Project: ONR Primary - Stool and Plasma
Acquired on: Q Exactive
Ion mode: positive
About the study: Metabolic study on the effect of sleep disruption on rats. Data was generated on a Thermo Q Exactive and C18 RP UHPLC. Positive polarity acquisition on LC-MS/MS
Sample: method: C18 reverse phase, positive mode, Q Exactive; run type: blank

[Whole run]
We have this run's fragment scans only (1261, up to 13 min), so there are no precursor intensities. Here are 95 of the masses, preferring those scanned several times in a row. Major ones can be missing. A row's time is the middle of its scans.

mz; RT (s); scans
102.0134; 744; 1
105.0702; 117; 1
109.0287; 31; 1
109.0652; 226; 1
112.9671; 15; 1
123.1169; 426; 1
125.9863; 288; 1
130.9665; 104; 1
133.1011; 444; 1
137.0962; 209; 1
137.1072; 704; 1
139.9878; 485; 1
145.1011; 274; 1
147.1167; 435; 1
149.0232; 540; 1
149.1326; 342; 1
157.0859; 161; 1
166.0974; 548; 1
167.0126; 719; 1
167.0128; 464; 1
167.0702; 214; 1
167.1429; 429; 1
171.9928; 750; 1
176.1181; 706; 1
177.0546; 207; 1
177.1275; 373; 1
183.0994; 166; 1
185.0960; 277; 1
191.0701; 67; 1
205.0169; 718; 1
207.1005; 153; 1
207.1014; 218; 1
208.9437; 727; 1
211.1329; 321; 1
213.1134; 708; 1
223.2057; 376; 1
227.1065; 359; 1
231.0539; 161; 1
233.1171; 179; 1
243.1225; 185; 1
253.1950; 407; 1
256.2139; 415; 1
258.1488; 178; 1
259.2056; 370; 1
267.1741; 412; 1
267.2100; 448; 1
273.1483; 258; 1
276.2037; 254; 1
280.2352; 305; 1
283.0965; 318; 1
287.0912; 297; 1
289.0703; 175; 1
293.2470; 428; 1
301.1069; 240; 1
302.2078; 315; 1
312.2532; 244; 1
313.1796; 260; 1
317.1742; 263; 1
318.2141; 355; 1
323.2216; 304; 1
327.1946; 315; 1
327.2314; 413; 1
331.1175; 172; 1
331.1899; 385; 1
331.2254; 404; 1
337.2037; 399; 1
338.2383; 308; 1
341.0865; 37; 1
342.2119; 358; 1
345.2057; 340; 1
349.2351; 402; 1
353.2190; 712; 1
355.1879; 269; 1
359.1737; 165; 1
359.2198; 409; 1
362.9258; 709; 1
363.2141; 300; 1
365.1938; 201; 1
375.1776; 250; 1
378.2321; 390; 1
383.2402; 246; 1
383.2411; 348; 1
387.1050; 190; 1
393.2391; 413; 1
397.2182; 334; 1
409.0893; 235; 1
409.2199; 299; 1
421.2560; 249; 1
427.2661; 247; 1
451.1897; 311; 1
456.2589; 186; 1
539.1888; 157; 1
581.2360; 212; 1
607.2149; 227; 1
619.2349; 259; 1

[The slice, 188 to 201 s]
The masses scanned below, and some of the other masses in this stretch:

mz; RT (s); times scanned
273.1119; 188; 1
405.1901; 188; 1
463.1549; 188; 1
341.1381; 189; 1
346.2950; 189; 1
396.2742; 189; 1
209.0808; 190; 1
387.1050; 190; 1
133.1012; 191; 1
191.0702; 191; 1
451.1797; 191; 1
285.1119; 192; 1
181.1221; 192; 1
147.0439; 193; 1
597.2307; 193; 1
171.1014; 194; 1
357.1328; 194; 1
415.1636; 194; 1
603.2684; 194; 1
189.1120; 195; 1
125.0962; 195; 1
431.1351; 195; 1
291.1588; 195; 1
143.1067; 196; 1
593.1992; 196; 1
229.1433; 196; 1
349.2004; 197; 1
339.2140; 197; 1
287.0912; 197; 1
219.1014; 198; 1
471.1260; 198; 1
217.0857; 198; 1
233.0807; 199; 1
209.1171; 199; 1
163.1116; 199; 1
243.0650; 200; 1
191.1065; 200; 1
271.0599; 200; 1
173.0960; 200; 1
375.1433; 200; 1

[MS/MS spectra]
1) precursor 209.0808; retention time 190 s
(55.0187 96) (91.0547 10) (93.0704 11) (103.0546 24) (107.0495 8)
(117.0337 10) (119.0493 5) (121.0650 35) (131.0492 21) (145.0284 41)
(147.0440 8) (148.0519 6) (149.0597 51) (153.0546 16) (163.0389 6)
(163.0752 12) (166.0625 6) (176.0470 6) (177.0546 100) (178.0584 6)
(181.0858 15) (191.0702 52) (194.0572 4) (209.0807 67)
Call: Neutral formula C11H12O4 ([M+H]+); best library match Sinapaldehyde, SMILES COc1cc(C=CC=O)cc(OC)c1O.
Assigned peaks: m/z 55.0187 C3H3O+; m/z 91.0547 C7H7+ benzyl/tropylium; m/z 93.0704 C7H9+; m/z 103.0546 C8H7+; m/z 107.0495 C7H7O+; m/z 117.0337 C8H5O+ (C3H8O3 lost); m/z 119.0493 C8H7O+ (C3H6O3 lost); m/z 121.0650 C8H9O+ (C3H4O3 lost); m/z 131.0492 C9H7O+ (C2H6O3 lost); m/z 145.0284 C9H5O2+; m/z 147.0440 C9H7O2+ coumaroyl acylium; m/z 149.0597 C9H9O2+ (C2H4O2 lost); m/z 153.0546 C8H9O3+ (C3H4O lost); m/z 177.0546 C10H9O3+ feruloyl acylium; m/z 191.0702 C11H11O3+ (H2O lost); m/z 209.0807 C11H13O4+ (precursor)

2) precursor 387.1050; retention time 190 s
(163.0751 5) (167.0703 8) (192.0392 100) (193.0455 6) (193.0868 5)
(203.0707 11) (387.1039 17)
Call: C18H20NaO8+; most likely C18H20O8 as [M+Na]+. No structure assigned. (p = 0.98).
Assigned peaks: m/z 163.0751 C10H11O2+; m/z 167.0703 C9H11O3+; m/z 192.0392 C8H9NaO4+•; m/z 193.0868 C11H13O3+; m/z 203.0707 C12H11O3+; m/z 387.1039 C18H20NaO8+ (precursor)

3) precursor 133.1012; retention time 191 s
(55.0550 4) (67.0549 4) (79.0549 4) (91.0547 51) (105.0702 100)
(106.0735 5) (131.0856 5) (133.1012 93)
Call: Composition C10H13+; not identified further. (p = 1.00).
Assigned peaks: m/z 55.0550 C4H7+ (C6H6 lost); m/z 67.0549 C5H7+ (C5H6 lost); m/z 79.0549 C6H7+ (C4H6 lost); m/z 91.0547 C7H7+ (C3H6 lost); m/z 105.0702 C8H9+ (C2H4 lost); m/z 133.1012 C10H13+ (precursor)

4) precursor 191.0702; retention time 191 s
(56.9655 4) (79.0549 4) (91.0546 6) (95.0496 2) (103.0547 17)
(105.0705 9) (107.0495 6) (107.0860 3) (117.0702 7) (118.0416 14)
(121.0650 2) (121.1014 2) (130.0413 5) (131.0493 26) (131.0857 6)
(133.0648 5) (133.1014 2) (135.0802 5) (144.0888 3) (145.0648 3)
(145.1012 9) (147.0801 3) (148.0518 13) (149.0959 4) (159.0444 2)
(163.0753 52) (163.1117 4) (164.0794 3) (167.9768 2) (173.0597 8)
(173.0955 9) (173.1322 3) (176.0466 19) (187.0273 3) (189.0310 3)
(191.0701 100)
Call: Comes out with scan 1, and together they fit one molecule, C11H12O4, as [M+H]+ there and [M+H-H2O]+ here. The ion is then C11H11O3+.
Assigned peaks: m/z 79.0549 C6H7+; m/z 91.0546 C7H7+; m/z 95.0496 C6H7O+ (C5H4O2 lost); m/z 103.0547 C8H7+ (C3H4O3 lost); m/z 105.0705 C8H9+ (C3H2O3 lost); m/z 107.0495 C7H7O+ (C4H4O2 lost); m/z 107.0860 C8H11+ (C3O3 lost); m/z 117.0702 C9H9+ (C2H2O3 lost); m/z 118.0416 C8H6O+•; m/z 121.0650 C8H9O+ (C3H2O2 lost); m/z 131.0493 C9H7O+ (C2H4O2 lost); m/z 133.0648 C9H9O+ (C2H2O2 lost); m/z 135.0802 C9H11O+ (C2O2 lost); m/z 145.0648 C10H9O+ (CH2O2 lost); m/z 147.0801 C10H11O+ (CO2 lost); m/z 148.0518 C9H8O2+•; m/z 159.0444 C10H7O2+ (CH4O lost); m/z 163.0753 C10H11O2+ (CO lost); m/z 173.0597 C11H9O2+ (H2O lost); m/z 176.0466 C10H8O3+•; m/z 191.0701 C11H11O3+ (precursor)

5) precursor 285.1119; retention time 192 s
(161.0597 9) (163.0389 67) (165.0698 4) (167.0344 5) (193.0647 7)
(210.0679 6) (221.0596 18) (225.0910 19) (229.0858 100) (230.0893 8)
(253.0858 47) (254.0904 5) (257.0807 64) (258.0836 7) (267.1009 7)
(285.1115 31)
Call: Composition C17H17O4+; not identified further. (p = 0.99).
Possible structures for C17H16O4 [M+H]+ (probability): 6% 4,4'-Dimethoxydalbergione, C=CC(C1=CC(=O)C(OC)=CC1=O)c1ccc(OC)cc1; 5% 3,4-dimethoxydalbergione, C=CC(C1=CC(=O)C(OC)=C(OC)C1=O)c1ccccc1; 89% not listed
Assigned peaks: m/z 161.0597 C10H9O2+; m/z 163.0389 C9H7O3+; m/z 165.0698 C13H9+; m/z 167.0344 C8H7O4+; m/z 193.0647 C14H9O+ (C3H8O3 lost); m/z 221.0596 C15H9O2+; m/z 225.0910 C15H13O2+ (C2H4O2 lost); m/z 229.0858 C14H13O3+ (C3H4O lost); m/z 253.0858 C16H13O3+ (CH4O lost); m/z 257.0807 C15H13O4+ (C2H4 lost); m/z 285.1115 C17H17O4+ (precursor)

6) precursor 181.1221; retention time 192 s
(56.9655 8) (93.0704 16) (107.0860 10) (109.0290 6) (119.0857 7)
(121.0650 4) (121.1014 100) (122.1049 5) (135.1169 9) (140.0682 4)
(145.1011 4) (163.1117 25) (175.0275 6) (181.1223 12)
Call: C11H17O2+; most likely C11H16O2 as [M+H]+. No structure assigned. (p = 0.88).
Assigned peaks: m/z 93.0704 C7H9+ (C4H8O2 lost); m/z 107.0860 C8H11+ (C3H6O2 lost); m/z 109.0290 C6H5O2+ (C5H12 lost); m/z 119.0857 C9H11+ (C2H6O2 lost); m/z 121.0650 C8H9O+ (C3H8O lost); m/z 121.1014 C9H13+ (C2H4O2 lost); m/z 135.1169 C10H15+ (CH2O2 lost); m/z 145.1011 C11H13+ (2 H2O lost); m/z 163.1117 C11H15O+ (H2O lost); m/z 181.1223 C11H17O2+ (precursor)

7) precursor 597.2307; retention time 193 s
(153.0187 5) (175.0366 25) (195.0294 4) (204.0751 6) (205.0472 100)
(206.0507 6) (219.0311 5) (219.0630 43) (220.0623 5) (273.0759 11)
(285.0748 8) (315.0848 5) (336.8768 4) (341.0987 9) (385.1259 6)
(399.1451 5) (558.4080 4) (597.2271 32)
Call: C30H38NaO11+; most likely C30H38O11 as [M+Na]+. No structure assigned. (p = 0.90). Class: Dibenzylbutane lignans.
Assigned peaks: m/z 153.0187 C7H5O4+; m/z 175.0366 C8H8NaO3+; m/z 195.0294 C9H7O5+; m/z 205.0472 C9H10NaO4+; m/z 219.0630 C10H12NaO4+; m/z 273.0759 C15H13O5+; m/z 285.0748 C14H14NaO5+; m/z 315.0848 C15H16NaO6+; m/z 385.1259 C19H22NaO7+; m/z 399.1451 C22H23O7+; m/z 597.2271 C30H38NaO11+ (precursor)

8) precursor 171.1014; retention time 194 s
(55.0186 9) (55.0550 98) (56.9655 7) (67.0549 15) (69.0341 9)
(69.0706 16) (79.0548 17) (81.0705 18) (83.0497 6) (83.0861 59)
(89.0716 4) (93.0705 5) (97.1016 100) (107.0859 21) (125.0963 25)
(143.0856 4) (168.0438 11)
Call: Composition C9H15O3+; not identified further. (p = 1.00). Class: Lactones.
Assigned peaks: m/z 55.0186 C3H3O+; m/z 55.0550 C4H7+; m/z 67.0549 C5H7+; m/z 69.0341 C4H5O+; m/z 69.0706 C5H9+; m/z 79.0548 C6H7+ (C3H8O3 lost); m/z 81.0705 C6H9+ (C3H6O3 lost); m/z 83.0497 C5H7O+ (C4H8O2 lost); m/z 83.0861 C6H11+ (C3H4O3 lost); m/z 93.0705 C7H9+ (C2H6O3 lost); m/z 97.1016 C7H13+ (C2H2O3 lost); m/z 107.0859 C8H11+ (CH2O2 + H2O lost); m/z 125.0963 C8H13O+ (CH2O2 lost)

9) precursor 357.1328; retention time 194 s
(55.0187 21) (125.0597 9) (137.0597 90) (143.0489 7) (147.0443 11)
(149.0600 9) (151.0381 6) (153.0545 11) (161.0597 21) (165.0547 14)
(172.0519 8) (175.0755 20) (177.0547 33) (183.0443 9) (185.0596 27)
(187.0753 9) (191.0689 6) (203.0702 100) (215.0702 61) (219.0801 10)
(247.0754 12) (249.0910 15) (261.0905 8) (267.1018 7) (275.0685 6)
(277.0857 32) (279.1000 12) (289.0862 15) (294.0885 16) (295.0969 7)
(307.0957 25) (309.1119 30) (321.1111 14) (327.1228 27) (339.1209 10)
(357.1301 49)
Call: Composition C20H21O6+; not identified further. (p = 1.00).
Possible structures (probability): 17% Balanophonin, COc1cc(C2Oc3c(OC)cc(C=CC=O)cc3C2CO)ccc1O as [M+H]+; 4% Erythro-Guaiacylglycerol-beta-coniferyl aldehyde ether, COc1cc(C(O)C(CO)Oc2ccc(C=CC=O)cc2OC)ccc1O as [M+H-H2O]+; 3% Pluviatilol, COc1cc(C2OCC3C(c4ccc5c(c4)OCO5)OCC23)ccc1O as [M+H]+; 76% not listed
Assigned peaks: m/z 55.0187 C3H3O+; m/z 125.0597 C7H9O2+; m/z 137.0597 C8H9O2+; m/z 143.0489 C10H7O+; m/z 147.0443 C9H7O2+; m/z 149.0600 C9H9O2+; m/z 153.0545 C8H9O3+; m/z 161.0597 C10H9O2+; m/z 165.0547 C9H9O3+; m/z 175.0755 C11H11O2+; m/z 177.0547 C10H9O3+; m/z 183.0443 C12H7O2+; m/z 185.0596 C12H9O2+; m/z 187.0753 C12H11O2+; m/z 203.0702 C12H11O3+; m/z 215.0702 C13H11O3+; m/z 219.0801 C16H11O+; m/z 247.0754 C17H11O2+; m/z 249.0910 C17H13O2+; m/z 267.1018 C17H15O3+ (C3H6O3 lost); m/z 277.0857 C18H13O3+; m/z 289.0862 C19H13O3+; m/z 294.0885 C18H14O4+•; m/z 295.0969 C18H15O4+ (C2H6O2 lost); m/z 309.1119 C19H17O4+ (CH4O2 lost); m/z 327.1228 C19H19O5+ (CH2O lost); m/z 357.1301 C20H21O6+ (precursor)

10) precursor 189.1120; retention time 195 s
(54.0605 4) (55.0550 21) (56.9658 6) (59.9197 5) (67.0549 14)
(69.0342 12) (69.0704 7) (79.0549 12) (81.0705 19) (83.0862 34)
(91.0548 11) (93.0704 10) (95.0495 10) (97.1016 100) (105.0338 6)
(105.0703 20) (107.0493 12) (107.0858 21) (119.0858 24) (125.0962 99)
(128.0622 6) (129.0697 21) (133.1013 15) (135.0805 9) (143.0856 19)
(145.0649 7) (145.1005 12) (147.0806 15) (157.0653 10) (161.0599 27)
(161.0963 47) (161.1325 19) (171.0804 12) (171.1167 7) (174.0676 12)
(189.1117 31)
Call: Composition C9H17O4+; not identified further. (p = 1.00).
Assigned peaks: m/z 55.0550 C4H7+; m/z 67.0549 C5H7+; m/z 69.0342 C4H5O+; m/z 69.0704 C5H9+; m/z 79.0549 C6H7+; m/z 81.0705 C6H9+; m/z 83.0862 C6H11+; m/z 91.0548 C7H7+; m/z 93.0704 C7H9+; m/z 95.0495 C6H7O+; m/z 97.1016 C7H13+ (C2H4O4 lost); m/z 105.0338 C7H5O+; m/z 105.0703 C8H9+; m/z 107.0493 C7H7O+; m/z 107.0858 C8H11+; m/z 125.0962 C8H13O+ (CH2O2 + H2O lost); m/z 135.0805 C9H11O+ (3 H2O lost); m/z 189.1117 C9H17O4+ (precursor)

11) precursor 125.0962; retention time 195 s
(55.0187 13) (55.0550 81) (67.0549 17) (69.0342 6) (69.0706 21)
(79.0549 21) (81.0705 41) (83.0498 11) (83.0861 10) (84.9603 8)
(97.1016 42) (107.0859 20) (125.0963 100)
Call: C8H13O+; most likely C8H12O as [M+H]+. No structure assigned. (p = 0.79).
Assigned peaks: m/z 55.0187 C3H3O+ (C5H10 lost); m/z 55.0550 C4H7+ (C4H6O lost); m/z 67.0549 C5H7+ (C3H6O lost); m/z 69.0342 C4H5O+ (C4H8 lost); m/z 69.0706 C5H9+ (C3H4O lost); m/z 79.0549 C6H7+ (C2H6O lost); m/z 81.0705 C6H9+ (C2H4O lost); m/z 83.0498 C5H7O+ (C3H6 lost); m/z 83.0861 C6H11+ (C2H2O lost); m/z 97.1016 C7H13+ (CO lost); m/z 107.0859 C8H11+ (H2O lost); m/z 125.0963 C8H13O+ (precursor)

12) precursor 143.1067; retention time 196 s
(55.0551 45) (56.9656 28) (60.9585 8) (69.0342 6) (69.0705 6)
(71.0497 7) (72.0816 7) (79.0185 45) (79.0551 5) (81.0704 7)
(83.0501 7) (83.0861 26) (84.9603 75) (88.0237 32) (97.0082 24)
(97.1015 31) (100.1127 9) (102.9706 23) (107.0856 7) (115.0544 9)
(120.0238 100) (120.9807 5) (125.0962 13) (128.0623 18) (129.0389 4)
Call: C8H15O2+; most likely C8H14O2 as [M+H]+. No structure assigned. Much of the strong signal is not assigned to this ion.

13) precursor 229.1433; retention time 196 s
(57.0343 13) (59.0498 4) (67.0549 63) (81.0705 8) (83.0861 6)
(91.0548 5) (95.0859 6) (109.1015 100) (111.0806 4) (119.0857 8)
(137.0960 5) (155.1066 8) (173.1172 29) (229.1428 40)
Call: C12H21O4+; most likely C12H20O4 as [M+H]+. No structure assigned. (p = 0.96).
Assigned peaks: m/z 57.0343 C3H5O+; m/z 59.0498 C3H7O+; m/z 67.0549 C5H7+; m/z 81.0705 C6H9+; m/z 83.0861 C6H11+; m/z 91.0548 C7H7+; m/z 95.0859 C7H11+; m/z 109.1015 C8H13+; m/z 111.0806 C7H11O+; m/z 119.0857 C9H11+; m/z 137.0960 C9H13O+ (C3H8O3 lost); m/z 155.1066 C9H15O2+ (C3H6O2 lost); m/z 173.1172 C9H17O3+ (C3H4O lost); m/z 229.1428 C12H21O4+ (precursor)

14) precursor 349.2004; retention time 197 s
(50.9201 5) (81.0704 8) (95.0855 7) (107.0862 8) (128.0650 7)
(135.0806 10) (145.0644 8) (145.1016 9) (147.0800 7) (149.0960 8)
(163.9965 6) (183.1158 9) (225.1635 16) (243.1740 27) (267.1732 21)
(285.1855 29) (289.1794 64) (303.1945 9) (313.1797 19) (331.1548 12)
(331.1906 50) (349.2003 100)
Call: C20H29O5+; most likely C20H28O5 as [M+H]+. No structure assigned. (p = 0.83).
Possible structures for C20H28O5 [M+H]+ (probability): 5% CC(=O)OC1CCC2(C)C(C1)CC1OC3OC(=O)C4(C)CCC2C1C34; 5% Gibberellin A53, C=C1CC23CC1(O)CCC2C1(C)CCCC(C)(C(=O)O)C1C3C(=O)O; 90% not listed
Assigned peaks: m/z 81.0704 C6H9+; m/z 95.0855 C7H11+; m/z 107.0862 C8H11+; m/z 135.0806 C9H11O+; m/z 145.0644 C10H9O+; m/z 145.1016 C11H13+; m/z 147.0800 C10H11O+; m/z 149.0960 C10H13O+; m/z 225.1635 C17H21+; m/z 243.1740 C17H23O+; m/z 285.1855 C19H25O2+ (CH2O2 + H2O lost); m/z 313.1797 C20H25O3+ (2 H2O lost); m/z 331.1906 C20H27O4+ (H2O lost); m/z 349.2003 C20H29O5+ (precursor)

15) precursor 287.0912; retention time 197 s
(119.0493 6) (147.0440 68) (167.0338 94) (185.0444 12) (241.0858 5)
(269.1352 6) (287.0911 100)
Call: Composition C16H15O5+; not identified further. (p = 1.00). Class: Flavonoids.
Assigned peaks: m/z 119.0493 C8H7O+; m/z 147.0440 C9H7O2+; m/z 167.0338 C8H7O4+; m/z 185.0444 C8H9O5+; m/z 241.0858 C15H13O3+ (CH2O2 lost); m/z 287.0911 C16H15O5+ (precursor)

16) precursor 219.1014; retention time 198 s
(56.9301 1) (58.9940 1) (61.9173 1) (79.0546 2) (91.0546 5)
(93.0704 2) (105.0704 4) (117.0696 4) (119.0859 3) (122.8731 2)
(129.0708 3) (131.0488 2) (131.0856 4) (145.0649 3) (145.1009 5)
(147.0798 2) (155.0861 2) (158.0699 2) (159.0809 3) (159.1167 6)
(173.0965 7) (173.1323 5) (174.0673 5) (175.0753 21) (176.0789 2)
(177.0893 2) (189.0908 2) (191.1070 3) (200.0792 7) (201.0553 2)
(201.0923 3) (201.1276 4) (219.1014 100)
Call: Composition C13H15O3+; not identified further. (p = 0.99).
Assigned peaks: m/z 79.0546 C6H7+; m/z 91.0546 C7H7+; m/z 93.0704 C7H9+; m/z 105.0704 C8H9+; m/z 117.0696 C9H9+; m/z 119.0859 C9H11+; m/z 129.0708 C10H9+ (C3H6O3 lost); m/z 131.0488 C9H7O+ (C4H8O2 lost); m/z 131.0856 C10H11+ (C3H4O3 lost); m/z 145.0649 C10H9O+ (C3H6O2 lost); m/z 145.1009 C11H13+ (C2H2O3 lost); m/z 155.0861 C12H11+ (CH2O2 + H2O lost); m/z 159.0809 C11H11O+ (C2H4O2 lost); m/z 173.0965 C12H13O+ (CH2O2 lost); m/z 174.0673 C11H10O2+•; m/z 175.0753 C11H11O2+ (C2H4O lost); m/z 189.0908 C12H13O2+ (CH2O lost); m/z 191.1070 C12H15O2+ (CO lost); m/z 201.0923 C13H13O2+ (H2O lost); m/z 219.1014 C13H15O3+ (precursor)

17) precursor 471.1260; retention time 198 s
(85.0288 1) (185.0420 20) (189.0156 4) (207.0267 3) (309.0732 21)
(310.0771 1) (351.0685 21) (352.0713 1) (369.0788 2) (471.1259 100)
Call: C22H24NaO10+; most likely C22H24O10 as [M+Na]+. No structure assigned. (p = 1.00). Class: Flavonoids.
Possible structures for C22H24O10 [M+Na]+ (probability): 51% Sakuranin, COc1cc2c(c(OC3OC(CO)C(O)C(O)C3O)c1)C(=O)CC(c1ccc(O)cc1)O2; 4% COc1cc(OC2OC(CO)C(O)C(O)C2O)cc(O)c1C(=O)C=Cc1ccc(O)cc1; 4% Puddumin A, COc1cc(OC2OC(CO)C(O)C(O)C2O)cc2c1C(=O)CC(c1ccc(O)cc1)O2; 4% COc1cc(O)c(C(=O)C=Cc2ccc(O)cc2)c(OC2OC(CO)C(O)C(O)C2O)c1; 37% not listed
Assigned peaks: m/z 85.0288 C4H5O2+; m/z 185.0420 C6H10NaO5+; m/z 189.0156 C8H6NaO4+; m/z 207.0267 C8H8NaO5+; m/z 309.0732 C16H14NaO5+; m/z 351.0685 C14H16NaO9+; m/z 471.1259 C22H24NaO10+ (precursor)

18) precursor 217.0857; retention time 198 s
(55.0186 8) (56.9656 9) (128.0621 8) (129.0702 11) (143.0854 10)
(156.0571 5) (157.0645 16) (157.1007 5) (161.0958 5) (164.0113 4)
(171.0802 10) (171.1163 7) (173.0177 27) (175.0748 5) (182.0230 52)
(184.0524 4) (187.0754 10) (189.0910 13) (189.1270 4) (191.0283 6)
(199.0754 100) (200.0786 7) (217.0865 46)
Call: C13H13O3+; most likely C13H12O3 as [M+H]+. No structure assigned. (p = 0.92).
Possible structures for C13H12O3 [M+H]+ (probability): 36% Nepodin, CC(=O)c1c(C)cc2cccc(O)c2c1O; 7% 3-[4-hydroxy-3-[(E)-3-oxobut-1-enyl]phenyl]prop-2-enal, CC(=O)C=Cc1cc(C=CC=O)ccc1O; 5% Swerilactone O, CC(=O)C=Cc1cccc2c1CCOC2=O; 52% not listed
Assigned peaks: m/z 55.0186 C3H3O+; m/z 129.0702 C10H9+ (C3H4O3 lost); m/z 143.0854 C11H11+ (C2H2O3 lost); m/z 157.0645 C11H9O+ (C2H4O2 lost); m/z 161.0958 C11H13O+ (C2O2 lost); m/z 171.0802 C12H11O+ (CH2O2 lost); m/z 187.0754 C12H11O2+ (CH2O lost); m/z 189.0910 C12H13O2+ (CO lost); m/z 199.0754 C13H11O2+ (H2O lost); m/z 217.0865 C13H13O3+ (precursor)

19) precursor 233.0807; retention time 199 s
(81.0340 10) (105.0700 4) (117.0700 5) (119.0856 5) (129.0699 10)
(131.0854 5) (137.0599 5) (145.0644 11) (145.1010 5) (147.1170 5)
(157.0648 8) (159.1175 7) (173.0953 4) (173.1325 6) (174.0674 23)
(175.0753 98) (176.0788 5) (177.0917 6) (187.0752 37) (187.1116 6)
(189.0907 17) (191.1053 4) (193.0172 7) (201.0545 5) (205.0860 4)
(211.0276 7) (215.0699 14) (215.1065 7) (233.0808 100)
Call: C13H13O4+; most likely C13H12O4 as [M+H]+. No structure assigned. (p = 0.90).
Assigned peaks: m/z 81.0340 C5H5O+; m/z 105.0700 C8H9+; m/z 117.0700 C9H9+; m/z 119.0856 C9H11+; m/z 129.0699 C10H9+; m/z 131.0854 C10H11+; m/z 137.0599 C8H9O2+ (C5H4O2 lost); m/z 145.0644 C10H9O+ (C3H4O3 lost); m/z 145.1010 C11H13+ (C2O4 lost); m/z 157.0648 C11H9O+ (C2H4O3 lost); m/z 174.0674 C11H10O2+•; m/z 175.0753 C11H11O2+ (C2H2O2 lost); m/z 177.0917 C11H13O2+ (C2O2 lost); m/z 187.0752 C12H11O2+ (CH2O2 lost); m/z 189.0907 C12H13O2+ (CO2 lost); m/z 201.0545 C12H9O3+ (CH4O lost); m/z 205.0860 C12H13O3+ (CO lost); m/z 215.0699 C13H11O3+ (H2O lost); m/z 233.0808 C13H13O4+ (precursor)

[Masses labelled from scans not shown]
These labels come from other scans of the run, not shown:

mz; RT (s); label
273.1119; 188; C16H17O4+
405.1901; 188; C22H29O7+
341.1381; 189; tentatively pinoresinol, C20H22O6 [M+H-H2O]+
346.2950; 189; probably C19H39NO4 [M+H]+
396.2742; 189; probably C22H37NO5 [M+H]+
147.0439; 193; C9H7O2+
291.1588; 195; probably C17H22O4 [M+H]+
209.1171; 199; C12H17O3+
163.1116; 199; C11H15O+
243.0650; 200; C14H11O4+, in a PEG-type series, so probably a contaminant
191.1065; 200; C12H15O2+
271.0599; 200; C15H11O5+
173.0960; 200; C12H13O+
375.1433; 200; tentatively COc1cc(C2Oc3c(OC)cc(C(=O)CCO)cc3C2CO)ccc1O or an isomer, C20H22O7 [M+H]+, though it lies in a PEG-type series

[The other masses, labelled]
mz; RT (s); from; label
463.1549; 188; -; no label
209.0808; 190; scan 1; putatively Sinapaldehyde, C11H12O4 [M+H]+
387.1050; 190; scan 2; probably C18H20O8 [M+Na]+
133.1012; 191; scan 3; C10H13+
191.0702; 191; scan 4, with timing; probably [M+H-H2O]+ of the molecule that gives 209.0808 (putatively Sinapaldehyde)
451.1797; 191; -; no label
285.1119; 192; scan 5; C17H17O4+
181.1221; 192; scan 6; probably C11H16O2 [M+H]+
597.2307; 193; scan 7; probably C30H38O11 [M+Na]+
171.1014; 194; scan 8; C9H15O3+
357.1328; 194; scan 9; C20H21O6+
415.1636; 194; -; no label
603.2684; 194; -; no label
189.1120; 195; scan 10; C9H17O4+
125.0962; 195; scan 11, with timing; probably [M+H-H2O]+ of the molecule that gives 143.1067 (C8H14O2)
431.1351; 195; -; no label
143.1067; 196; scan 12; probably C8H14O2 [M+H]+ (the spectrum may be mixed)
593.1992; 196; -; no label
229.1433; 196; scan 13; probably C12H20O4 [M+H]+
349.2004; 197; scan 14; probably C20H28O5 [M+H]+
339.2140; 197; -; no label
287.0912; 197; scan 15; C16H15O5+, in a PEG-type series, so probably a contaminant
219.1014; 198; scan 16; C13H15O3+
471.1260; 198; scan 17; probably C22H24O10 [M+Na]+
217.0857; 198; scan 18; probably C13H12O3 [M+H]+
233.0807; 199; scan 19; probably C13H12O4 [M+H]+

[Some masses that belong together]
- At 190 s, 2 masses probably come from one molecule, putatively Sinapaldehyde (C11H12O4): 209.0808 [M+H]+ and 191.0702 [M+H-H2O]+.
- At 196 s, 2 masses probably come from one molecule, C8H14O2: 143.1067 [M+H]+ and 125.0962 [M+H-H2O]+.